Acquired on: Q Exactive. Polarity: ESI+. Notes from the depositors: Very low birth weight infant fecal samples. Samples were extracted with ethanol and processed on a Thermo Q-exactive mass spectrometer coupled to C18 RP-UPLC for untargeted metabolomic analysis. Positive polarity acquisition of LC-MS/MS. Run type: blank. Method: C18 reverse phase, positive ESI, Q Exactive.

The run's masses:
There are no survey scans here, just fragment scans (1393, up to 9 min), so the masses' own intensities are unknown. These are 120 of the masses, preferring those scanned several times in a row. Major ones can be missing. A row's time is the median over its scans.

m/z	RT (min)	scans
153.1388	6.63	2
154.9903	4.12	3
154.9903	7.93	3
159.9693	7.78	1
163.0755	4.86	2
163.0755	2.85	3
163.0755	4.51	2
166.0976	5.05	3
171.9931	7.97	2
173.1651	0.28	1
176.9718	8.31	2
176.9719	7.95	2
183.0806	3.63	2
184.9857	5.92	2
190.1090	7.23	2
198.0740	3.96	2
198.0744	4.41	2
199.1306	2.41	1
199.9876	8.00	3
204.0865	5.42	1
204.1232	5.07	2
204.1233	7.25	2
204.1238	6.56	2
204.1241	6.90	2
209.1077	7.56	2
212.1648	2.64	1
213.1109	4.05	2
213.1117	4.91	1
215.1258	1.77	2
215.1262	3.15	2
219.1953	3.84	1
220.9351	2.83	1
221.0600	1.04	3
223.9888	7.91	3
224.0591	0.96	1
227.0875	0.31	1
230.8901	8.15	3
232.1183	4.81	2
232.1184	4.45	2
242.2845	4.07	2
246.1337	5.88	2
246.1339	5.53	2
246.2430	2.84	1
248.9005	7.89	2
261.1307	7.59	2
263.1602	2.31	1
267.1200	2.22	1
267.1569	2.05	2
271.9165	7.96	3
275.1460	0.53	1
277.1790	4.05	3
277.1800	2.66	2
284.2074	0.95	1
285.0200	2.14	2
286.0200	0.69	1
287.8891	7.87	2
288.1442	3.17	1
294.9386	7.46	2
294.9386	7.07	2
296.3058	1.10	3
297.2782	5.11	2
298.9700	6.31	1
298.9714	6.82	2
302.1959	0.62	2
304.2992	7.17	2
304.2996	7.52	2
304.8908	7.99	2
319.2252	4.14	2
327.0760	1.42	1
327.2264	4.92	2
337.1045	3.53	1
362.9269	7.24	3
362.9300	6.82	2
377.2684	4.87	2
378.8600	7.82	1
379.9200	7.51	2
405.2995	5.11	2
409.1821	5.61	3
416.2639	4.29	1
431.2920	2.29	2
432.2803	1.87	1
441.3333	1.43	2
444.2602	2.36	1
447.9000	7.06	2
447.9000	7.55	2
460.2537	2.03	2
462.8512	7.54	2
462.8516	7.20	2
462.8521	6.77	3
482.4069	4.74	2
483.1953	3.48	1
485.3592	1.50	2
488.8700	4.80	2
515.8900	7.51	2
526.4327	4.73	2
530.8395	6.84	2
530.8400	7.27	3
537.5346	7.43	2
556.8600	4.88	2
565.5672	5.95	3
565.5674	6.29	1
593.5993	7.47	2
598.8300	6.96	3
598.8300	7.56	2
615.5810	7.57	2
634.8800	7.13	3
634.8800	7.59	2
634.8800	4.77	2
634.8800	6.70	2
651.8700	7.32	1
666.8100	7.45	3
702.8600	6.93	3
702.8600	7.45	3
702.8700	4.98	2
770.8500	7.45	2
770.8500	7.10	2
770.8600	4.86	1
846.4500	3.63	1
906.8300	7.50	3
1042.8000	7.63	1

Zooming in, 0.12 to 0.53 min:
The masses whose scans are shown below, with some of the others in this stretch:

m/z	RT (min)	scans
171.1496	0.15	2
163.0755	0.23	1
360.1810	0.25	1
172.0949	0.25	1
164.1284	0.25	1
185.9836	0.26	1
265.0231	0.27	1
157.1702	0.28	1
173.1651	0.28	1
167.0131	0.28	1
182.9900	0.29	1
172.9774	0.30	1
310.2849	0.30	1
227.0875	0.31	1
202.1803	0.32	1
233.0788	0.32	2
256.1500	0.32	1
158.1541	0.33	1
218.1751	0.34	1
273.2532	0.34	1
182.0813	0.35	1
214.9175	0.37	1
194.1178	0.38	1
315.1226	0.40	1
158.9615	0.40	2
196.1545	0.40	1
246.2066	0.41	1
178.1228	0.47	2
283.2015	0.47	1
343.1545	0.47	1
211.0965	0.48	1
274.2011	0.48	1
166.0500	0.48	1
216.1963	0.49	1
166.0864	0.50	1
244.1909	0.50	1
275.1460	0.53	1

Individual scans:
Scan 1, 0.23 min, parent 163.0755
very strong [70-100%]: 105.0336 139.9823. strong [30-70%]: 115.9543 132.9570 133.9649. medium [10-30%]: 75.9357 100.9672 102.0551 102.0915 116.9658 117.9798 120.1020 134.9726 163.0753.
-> Tentative composition C10H11O2+. May be an in-source fragment. Some main peaks are unassigned, so the spectrum may be mixed.

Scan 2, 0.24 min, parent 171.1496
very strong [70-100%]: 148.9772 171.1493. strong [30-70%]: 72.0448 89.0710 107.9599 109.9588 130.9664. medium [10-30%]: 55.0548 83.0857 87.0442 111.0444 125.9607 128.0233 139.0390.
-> Ion formula C9H19N2O+; adduct and structure open. A better scan would help confirm this. Some main peaks are unassigned, so the spectrum may be mixed.

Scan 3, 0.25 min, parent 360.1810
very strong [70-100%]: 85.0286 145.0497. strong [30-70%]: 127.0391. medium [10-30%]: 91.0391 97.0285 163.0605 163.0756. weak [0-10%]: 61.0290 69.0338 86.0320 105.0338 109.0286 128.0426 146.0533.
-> Tentatively Di(propylene glycol) dibenzoate, CC(COCC(C)OC(=O)c1ccccc1)OC(=O)c1ccccc1 or a related isomer (C20H22O5, [M+NH4]+). Confidence 0.61. Likely class: Benzene and substituted derivatives. A better scan would help confirm this.
Annotated peaks: m/z 61.0290 C2H5O2+; m/z 69.0338 C4H5O+; m/z 85.0286 C4H5O2+; m/z 91.0391 C3H7O3+; m/z 97.0285 C5H5O2+; m/z 105.0338 C7H5O+; m/z 109.0286 C6H5O2+; m/z 127.0391 C6H7O3+; m/z 145.0497 C6H9O4+; m/z 163.0605 C6H11O5+; m/z 163.0756 C10H11O2+
Possible structures for C20H22O5 [M+NH4]+ (probability): Di(propylene glycol) dibenzoate, CC(COCC(C)OC(=O)c1ccccc1)OC(=O)c1ccccc1, p=0.29; 2-(2-benzoyloxypropoxy)propyl benzoate, CC(COC(=O)c1ccccc1)OCC(C)OC(=O)c1ccccc1, p=0.15; 2-(1-benzoyloxypropan-2-yloxy)propyl benzoate, CC(COC(=O)c1ccccc1)OC(C)COC(=O)c1ccccc1, p=0.08; 3-(3-benzoyloxypropoxy)propyl benzoate, O=C(OCCCOCCCOC(=O)c1ccccc1)c1ccccc1, p=0.04; other, p=0.44

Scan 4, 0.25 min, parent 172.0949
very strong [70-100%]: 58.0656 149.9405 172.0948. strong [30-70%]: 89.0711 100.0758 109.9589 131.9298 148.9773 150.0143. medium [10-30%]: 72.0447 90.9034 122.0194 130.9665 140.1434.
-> By mass alone: 58.0656 C3H8N+.

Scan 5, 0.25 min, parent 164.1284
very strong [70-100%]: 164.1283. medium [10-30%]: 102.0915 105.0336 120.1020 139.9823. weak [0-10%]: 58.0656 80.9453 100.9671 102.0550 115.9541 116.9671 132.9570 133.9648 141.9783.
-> Tentative composition C7H18NO3+.

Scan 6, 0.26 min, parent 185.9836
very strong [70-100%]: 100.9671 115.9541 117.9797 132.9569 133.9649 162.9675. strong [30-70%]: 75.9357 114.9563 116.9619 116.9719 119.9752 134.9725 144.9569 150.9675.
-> Likely inorganic or metal-containing ion. Confidence 0.80.

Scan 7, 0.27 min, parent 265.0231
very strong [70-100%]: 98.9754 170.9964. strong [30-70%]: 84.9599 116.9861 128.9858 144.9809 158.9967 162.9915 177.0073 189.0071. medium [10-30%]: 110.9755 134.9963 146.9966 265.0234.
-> Probably not a sample metabolite as such: calcium adduct ion, CaC7H13O8+. Confidence 0.97.

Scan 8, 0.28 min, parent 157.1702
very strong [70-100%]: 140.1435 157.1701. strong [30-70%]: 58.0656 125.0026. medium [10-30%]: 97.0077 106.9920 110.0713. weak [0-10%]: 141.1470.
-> Tentatively 4-Amino-2,2,6,6-tetramethylpyridine, CC1(C)CC(N)CC(C)(C)N1 or a related isomer (C9H20N2, [M+H]+). Confidence 0.58.
Annotated peaks: m/z 58.0656 C3H8N+; m/z 140.1435 C9H18N+; m/z 157.1701 C9H21N2+ precursor
Possible structures for C9H20N2 [M+H]+ (probability): 4-Amino-2,2,6,6-tetramethylpyridine, CC1(C)CC(N)CC(C)(C)N1, p=0.48; other, p=0.52

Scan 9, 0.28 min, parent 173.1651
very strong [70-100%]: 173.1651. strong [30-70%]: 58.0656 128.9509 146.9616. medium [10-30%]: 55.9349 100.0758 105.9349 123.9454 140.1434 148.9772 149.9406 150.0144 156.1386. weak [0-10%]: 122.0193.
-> Tentative composition C9H21N2O+. The call may need more than this one scan.

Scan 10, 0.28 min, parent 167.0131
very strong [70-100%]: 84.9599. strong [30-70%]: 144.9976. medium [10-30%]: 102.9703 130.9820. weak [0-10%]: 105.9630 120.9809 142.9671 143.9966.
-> Likely inorganic or metal-containing ion. Confidence 0.80.

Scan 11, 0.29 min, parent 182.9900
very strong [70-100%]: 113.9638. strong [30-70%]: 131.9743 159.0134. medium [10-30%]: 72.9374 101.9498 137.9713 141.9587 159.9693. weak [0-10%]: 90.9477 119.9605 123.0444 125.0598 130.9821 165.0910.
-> Likely inorganic or metal-containing ion. Confidence 0.80.

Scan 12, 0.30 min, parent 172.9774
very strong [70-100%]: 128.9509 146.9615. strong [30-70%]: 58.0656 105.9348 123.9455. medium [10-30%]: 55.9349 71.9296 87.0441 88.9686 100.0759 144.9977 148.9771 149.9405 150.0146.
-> Likely inorganic or metal-containing ion. Confidence 0.80.

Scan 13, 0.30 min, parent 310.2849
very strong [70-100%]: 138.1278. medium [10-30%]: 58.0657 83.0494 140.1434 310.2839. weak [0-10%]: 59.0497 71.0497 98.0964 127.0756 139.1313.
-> By mass alone: 140.1434 C9H18N+, 138.1278 C9H16N+, 98.0964 C6H12N+, 59.0497 C3H7O+, 58.0657 C3H8N+. Tentative formulas, best first: C18H36N3O+, score 0.28.

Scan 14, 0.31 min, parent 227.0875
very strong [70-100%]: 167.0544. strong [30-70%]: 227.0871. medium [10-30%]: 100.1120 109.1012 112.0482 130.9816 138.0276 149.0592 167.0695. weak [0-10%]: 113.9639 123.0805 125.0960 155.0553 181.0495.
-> Likely metal adduct ion. A better scan would help confirm this. Confidence 0.85.

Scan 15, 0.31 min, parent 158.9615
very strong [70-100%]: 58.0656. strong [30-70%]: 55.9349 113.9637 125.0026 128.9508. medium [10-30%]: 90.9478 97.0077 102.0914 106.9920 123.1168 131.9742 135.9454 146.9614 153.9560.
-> Likely salt cluster ion. A better scan would help confirm this. Confidence 0.76.

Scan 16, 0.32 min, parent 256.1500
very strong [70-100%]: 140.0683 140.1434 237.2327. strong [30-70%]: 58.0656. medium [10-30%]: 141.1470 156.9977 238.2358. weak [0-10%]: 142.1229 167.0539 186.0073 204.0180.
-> By mass alone: 140.1434 C9H18N+, 58.0656 C3H8N+.

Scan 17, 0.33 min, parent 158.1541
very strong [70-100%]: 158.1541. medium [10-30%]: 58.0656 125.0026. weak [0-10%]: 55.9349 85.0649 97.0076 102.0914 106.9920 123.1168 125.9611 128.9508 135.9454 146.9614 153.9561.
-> Likely formula C9H19NO ([M+H]+, ion C9H20NO+).

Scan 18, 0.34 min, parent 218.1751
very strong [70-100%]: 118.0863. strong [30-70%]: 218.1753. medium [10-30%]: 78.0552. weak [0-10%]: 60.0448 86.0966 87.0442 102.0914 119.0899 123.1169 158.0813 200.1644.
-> Likely formula C11H23NO3 ([M+H]+, ion C11H24NO3+). Confidence 0.96.
Annotated peaks: m/z 60.0448 C2H6NO+; m/z 78.0552 C2H8NO2+; m/z 86.0966 C5H12N+; m/z 87.0442 C4H7O2+; m/z 102.0914 C5H12NO+; m/z 118.0863 C5H12NO2+; m/z 123.1169 C9H15+; m/z 200.1644 C11H22NO2+; m/z 218.1753 C11H24NO3+ precursor
Possible structures for C11H23NO3 [M+H]+ (probability): CC1(C)CC(O)CC(C)(C)N1CC(O)O (in silico), p=0.15; 1-(2-hydroxyethoxy)-2,2,6,6-tetramethylpiperidin-4-ol, CC1(C)CC(O)CC(C)(C)N1OCCO, p=0.04; 1-(2-hydroperoxyethyl)-2,2,6,6-tetramethylpiperidin-4-ol, CC1(C)CC(O)CC(C)(C)N1CCOO, p=0.03; other, p=0.78

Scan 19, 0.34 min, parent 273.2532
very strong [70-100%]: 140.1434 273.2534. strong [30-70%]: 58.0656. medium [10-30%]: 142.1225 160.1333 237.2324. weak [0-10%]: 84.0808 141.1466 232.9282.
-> Tentative composition C15H33N2O2+. Confidence 0.76.
Annotated peaks: m/z 58.0656 C3H8N+; m/z 84.0808 C5H10N+; m/z 140.1434 C9H18N+; m/z 142.1225 C8H16NO+; m/z 160.1333 C8H18NO2+; m/z 237.2324 C15H29N2+; m/z 273.2534 C15H33N2O2+ precursor

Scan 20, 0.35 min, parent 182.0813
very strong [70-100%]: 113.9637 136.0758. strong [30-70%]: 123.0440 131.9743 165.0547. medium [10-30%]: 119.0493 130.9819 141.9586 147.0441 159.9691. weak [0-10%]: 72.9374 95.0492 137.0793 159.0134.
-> Tentatively Tyrosine, NC(Cc1ccc(O)cc1)C(=O)O (C9H11NO3, [M+H]+). Confidence 0.66.
Annotated peaks: m/z 95.0492 C6H7O+; m/z 119.0493 C8H7O+; m/z 123.0440 C7H7O2+; m/z 136.0758 C8H10NO+; m/z 147.0441 C9H7O2+; m/z 165.0547 C9H9O3+
Possible structures for C9H11NO3 [M+H]+ (probability): Tyrosine, NC(Cc1ccc(O)cc1)C(=O)O, p=0.66; other, p=0.34

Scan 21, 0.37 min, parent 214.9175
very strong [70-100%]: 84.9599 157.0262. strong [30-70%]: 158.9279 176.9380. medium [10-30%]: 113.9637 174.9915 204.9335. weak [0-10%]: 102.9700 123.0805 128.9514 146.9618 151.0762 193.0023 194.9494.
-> Likely inorganic or metal-containing ion. Confidence 0.80.

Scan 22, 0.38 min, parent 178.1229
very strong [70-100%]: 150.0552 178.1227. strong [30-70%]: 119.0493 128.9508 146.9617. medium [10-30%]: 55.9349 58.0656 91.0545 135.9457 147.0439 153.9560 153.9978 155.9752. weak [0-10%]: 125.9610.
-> Likely formula C11H15NO ([M+H]+, ion C11H16NO+). Some main peaks are unassigned, so the spectrum may be mixed.

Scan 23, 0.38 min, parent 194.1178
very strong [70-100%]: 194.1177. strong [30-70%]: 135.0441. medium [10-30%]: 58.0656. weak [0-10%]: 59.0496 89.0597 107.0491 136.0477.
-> Tentatively (4-carboxyphenyl)methyl-trimethylazanium, C[N+](C)(C)Cc1ccc(C(=O)O)cc1 or a related isomer (C11H16NO2, [M]+). Confidence 0.52.
Annotated peaks: m/z 58.0656 C3H8N+; m/z 59.0496 C3H7O+; m/z 107.0491 C7H7O+; m/z 135.0441 C8H7O2+; m/z 194.1177 C11H16NO2+ precursor
Possible structures for C11H16NO2 [M]+ (probability): (4-carboxyphenyl)methyl-trimethylazanium, C[N+](C)(C)Cc1ccc(C(=O)O)cc1, p=0.39; (3-carboxyphenyl)methyl-trimethylazanium, C[N+](C)(C)Cc1cccc(C(=O)O)c1, p=0.06; other, p=0.55

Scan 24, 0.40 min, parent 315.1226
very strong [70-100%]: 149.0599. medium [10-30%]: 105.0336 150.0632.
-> [M+H]+ of C18H18O5, probably Diethylene glycol dibenzoate, O=C(OCCOCCOC(=O)c1ccccc1)c1ccccc1. Confidence 0.84.
Annotated peaks: m/z 105.0336 C7H5O+ benzoyl; m/z 149.0599 C9H9O2+ (piece *CCOC(=O)c1ccccc1)
Possible structures for C18H18O5 [M+H]+ (probability): Diethylene glycol dibenzoate, O=C(OCCOCCOC(=O)c1ccccc1)c1ccccc1, p=0.84; other, p=0.16

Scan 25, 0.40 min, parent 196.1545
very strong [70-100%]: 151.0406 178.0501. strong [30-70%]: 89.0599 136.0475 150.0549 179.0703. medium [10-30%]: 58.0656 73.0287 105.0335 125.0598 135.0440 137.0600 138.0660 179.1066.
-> Ion formula C8H22NO4+; adduct and structure open. A better scan would help confirm this. Some main peaks are unassigned, so the spectrum may be mixed.

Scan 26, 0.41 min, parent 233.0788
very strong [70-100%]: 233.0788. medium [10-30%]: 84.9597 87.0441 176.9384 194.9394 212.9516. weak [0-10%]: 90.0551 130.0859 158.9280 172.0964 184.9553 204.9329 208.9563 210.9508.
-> Likely inorganic or metal-containing ion. A better scan would help confirm this. Confidence 0.78.

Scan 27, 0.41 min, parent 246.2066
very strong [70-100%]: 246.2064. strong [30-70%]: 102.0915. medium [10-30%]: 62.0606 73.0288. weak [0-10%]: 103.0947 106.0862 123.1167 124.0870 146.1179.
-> Likely formula C13H27NO3 ([M+H]+, ion C13H28NO3+). Confidence 0.93.
Annotated peaks: m/z 62.0606 C2H8NO+; m/z 73.0288 C3H5O2+; m/z 102.0915 C5H12NO+; m/z 106.0862 C4H12NO2+; m/z 123.1167 C9H15+; m/z 146.1179 C7H16NO2+; m/z 246.2064 C13H28NO3+ precursor
Possible structures for C13H27NO3 [M+H]+ (probability): CC1(C)CC(O)CC(C)(C)N1CCOCCO (in silico), p=0.18; CC1(C)CC(OCCO)CC(C)(C)N1CCO, p=0.05; CC(C)(O)CON1C(C)(C)CC(O)CC1(C)C, p=0.03; other, p=0.74

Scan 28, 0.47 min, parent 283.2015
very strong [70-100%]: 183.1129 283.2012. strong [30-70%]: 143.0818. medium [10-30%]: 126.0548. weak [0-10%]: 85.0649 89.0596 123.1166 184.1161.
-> Likely formula C15H26N2O3 ([M+H]+, ion C15H27N2O3+). Confidence 0.93.
Annotated peaks: m/z 85.0649 C5H9O+; m/z 123.1166 C9H15+; m/z 126.0548 C6H8NO2+; m/z 143.0818 C6H11N2O2+; m/z 183.1129 C9H15N2O2+; m/z 283.2012 C15H27N2O3+ precursor
Possible structures for C15H26N2O3 [M+H]+ (probability): CC1(C)CC(O)CC(C)(C)N1CCN1C(=O)CCC1=O (in silico), p=0.14; other, p=0.86

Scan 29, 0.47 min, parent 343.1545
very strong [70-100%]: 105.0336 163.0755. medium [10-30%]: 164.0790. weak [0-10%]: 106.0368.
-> Tentatively Di(propylene glycol) dibenzoate, CC(COCC(C)OC(=O)c1ccccc1)OC(=O)c1ccccc1 (C20H22O5, [M+H]+). Confidence 0.61. Likely class: Benzene and substituted derivatives.
Annotated peaks: m/z 105.0336 C7H5O+; m/z 163.0755 C10H11O2+
Possible structures for C20H22O5 [M+H]+ (probability): Di(propylene glycol) dibenzoate, CC(COCC(C)OC(=O)c1ccccc1)OC(=O)c1ccccc1, p=0.61; 2-(2-benzoyloxypropoxy)propyl benzoate, CC(COC(=O)c1ccccc1)OCC(C)OC(=O)c1ccccc1, p=0.11; 3-(3-benzoyloxypropoxy)propyl benzoate, O=C(OCCCOCCCOC(=O)c1ccccc1)c1ccccc1, p=0.10; 2-(1-benzoyloxypropan-2-yloxy)propyl benzoate, CC(COC(=O)c1ccccc1)OC(C)COC(=O)c1ccccc1, p=0.09; other, p=0.09

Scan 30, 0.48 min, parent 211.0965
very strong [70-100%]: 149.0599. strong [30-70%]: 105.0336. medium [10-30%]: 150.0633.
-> Tentatively 2-(2-Hydroxyethoxy)ethyl benzoate, O=C(OCCOCCO)c1ccccc1 or a related isomer (C11H14O4, [M+H]+). Confidence 0.52. Likely class: Benzene and substituted derivatives.
Annotated peaks: m/z 105.0336 C7H5O+; m/z 149.0599 C9H9O2+
Possible structures for C11H14O4 [M+H]+ (probability): 2-(2-Hydroxyethoxy)ethyl benzoate, O=C(OCCOCCO)c1ccccc1, p=0.44; other, p=0.56

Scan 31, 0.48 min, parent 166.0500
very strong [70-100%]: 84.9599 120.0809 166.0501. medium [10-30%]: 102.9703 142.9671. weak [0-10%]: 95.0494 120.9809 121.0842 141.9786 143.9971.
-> Tentative composition C8H8NO3+. A better scan would help confirm this. Some main peaks are unassigned, so the spectrum may be mixed.

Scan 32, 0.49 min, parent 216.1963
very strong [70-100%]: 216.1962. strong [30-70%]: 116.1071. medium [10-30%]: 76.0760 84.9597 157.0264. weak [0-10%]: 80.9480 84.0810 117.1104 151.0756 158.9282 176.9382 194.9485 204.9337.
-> Likely formula C12H25NO2 ([M+H]+, ion C12H26NO2+). Confidence 0.94.
Annotated peaks: m/z 76.0760 C3H10NO+; m/z 84.0810 C5H10N+; m/z 116.1071 C6H14NO+; m/z 216.1962 C12H26NO2+ precursor

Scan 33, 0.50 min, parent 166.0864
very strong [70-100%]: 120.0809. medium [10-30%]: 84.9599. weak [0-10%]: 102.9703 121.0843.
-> [M+H]+ of C9H11NO2, probably Phenylalanine, NC(Cc1ccccc1)C(=O)O. Confidence 0.83.
Annotated peaks: m/z 120.0809 C8H10N+ phenylalanine immonium
Possible structures for C9H11NO2 [M+H]+ (probability): Phenylalanine, NC(Cc1ccccc1)C(=O)O, p=0.83; other, p=0.17

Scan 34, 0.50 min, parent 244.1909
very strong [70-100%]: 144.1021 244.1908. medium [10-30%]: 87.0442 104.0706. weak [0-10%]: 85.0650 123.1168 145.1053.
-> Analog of 4-Hydroxy-1-(2-hydroxyethyl)-2,2,6,6-tetramethylpiperidine (CC1(C)CC(O)CC(C)(C)N1CCO); mass difference +42.0106, +C2H2O. (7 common, 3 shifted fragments) Likely C13H25NO3, observed as [M+H]+. The link is tentative.
Annotated peaks: m/z 85.0650 C5H9O+; m/z 87.0442 C4H7O2+; m/z 104.0706 C4H10NO2+; m/z 123.1168 C9H15+; m/z 144.1021 C7H14NO2+; m/z 244.1908 C13H26NO3+ precursor

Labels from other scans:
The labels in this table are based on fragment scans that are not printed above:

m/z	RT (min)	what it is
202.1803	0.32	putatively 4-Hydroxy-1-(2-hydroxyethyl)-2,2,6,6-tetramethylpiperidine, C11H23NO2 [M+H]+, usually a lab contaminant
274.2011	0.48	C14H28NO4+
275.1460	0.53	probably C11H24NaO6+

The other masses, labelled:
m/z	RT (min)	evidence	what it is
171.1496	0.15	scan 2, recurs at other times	probably C9H19N2O+ (the spectrum may be mixed) (perhaps background, or a peak's tail)
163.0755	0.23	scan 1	tentatively C10H11O2+ (the spectrum may be mixed)
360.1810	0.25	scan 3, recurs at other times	tentatively Di(propylene glycol) dibenzoate or an isomer, C20H22O5 [M+NH4]+, usually a lab contaminant (perhaps background, or a peak's tail)
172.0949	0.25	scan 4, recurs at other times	unknown (perhaps background, or a peak's tail)
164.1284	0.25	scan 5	tentatively C7H18NO3+
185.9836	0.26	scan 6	probably an inorganic or metal-containing ion
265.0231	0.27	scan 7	probably a calcium adduct ion
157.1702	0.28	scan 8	tentatively 4-Amino-2,2,6,6-tetramethylpyridine or an isomer, C9H20N2 [M+H]+, usually a lab contaminant
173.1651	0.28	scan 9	tentatively C9H21N2O+
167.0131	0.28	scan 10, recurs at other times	probably an inorganic or metal-containing ion (perhaps background, or a peak's tail)
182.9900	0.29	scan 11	probably an inorganic or metal-containing ion
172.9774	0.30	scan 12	probably an inorganic or metal-containing ion
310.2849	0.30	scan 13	unknown
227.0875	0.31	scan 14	probably a metal adduct ion
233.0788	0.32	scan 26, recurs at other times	probably an inorganic or metal-containing ion (perhaps background, or a peak's tail)
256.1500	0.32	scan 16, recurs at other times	unknown (perhaps background, or a peak's tail)
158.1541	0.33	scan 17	probably C9H19NO [M+H]+
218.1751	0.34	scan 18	probably C11H23NO3 [M+H]+
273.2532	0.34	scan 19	tentatively C15H33N2O2+
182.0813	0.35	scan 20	tentatively Tyrosine, C9H11NO3 [M+H]+
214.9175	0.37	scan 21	probably an inorganic or metal-containing ion
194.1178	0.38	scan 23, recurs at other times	tentatively (4-carboxyphenyl)methyl-trimethylazanium or an isomer, C11H16NO2 [M]+, usually a lab contaminant (perhaps background, or a peak's tail)
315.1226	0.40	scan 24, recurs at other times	likely Diethylene glycol dibenzoate, C18H18O5 [M+H]+, usually a lab contaminant (perhaps background, or a peak's tail)
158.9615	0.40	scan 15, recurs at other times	probably a salt cluster ion (perhaps background, or a peak's tail)
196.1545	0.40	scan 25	probably C8H22NO4+ (the spectrum may be mixed)
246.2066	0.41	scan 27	probably C13H27NO3 [M+H]+
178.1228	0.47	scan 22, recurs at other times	probably C11H15NO [M+H]+ (the spectrum may be mixed) (perhaps background, or a peak's tail)
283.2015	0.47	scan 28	probably C15H26N2O3 [M+H]+
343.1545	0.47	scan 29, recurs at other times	tentatively Di(propylene glycol) dibenzoate, C20H22O5 [M+H]+, usually a lab contaminant (perhaps background, or a peak's tail)
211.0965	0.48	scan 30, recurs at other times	tentatively 2-(2-Hydroxyethoxy)ethyl benzoate or an isomer, C11H14O4 [M+H]+, usually a lab contaminant (perhaps background, or a peak's tail)
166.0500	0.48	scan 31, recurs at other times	tentatively C8H8NO3+ (the spectrum may be mixed) (perhaps background, or a peak's tail)
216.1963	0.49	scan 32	probably C12H25NO2 [M+H]+
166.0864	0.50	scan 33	likely Phenylalanine, C9H11NO2 [M+H]+
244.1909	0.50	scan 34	probably C13H25NO3 [M+H]+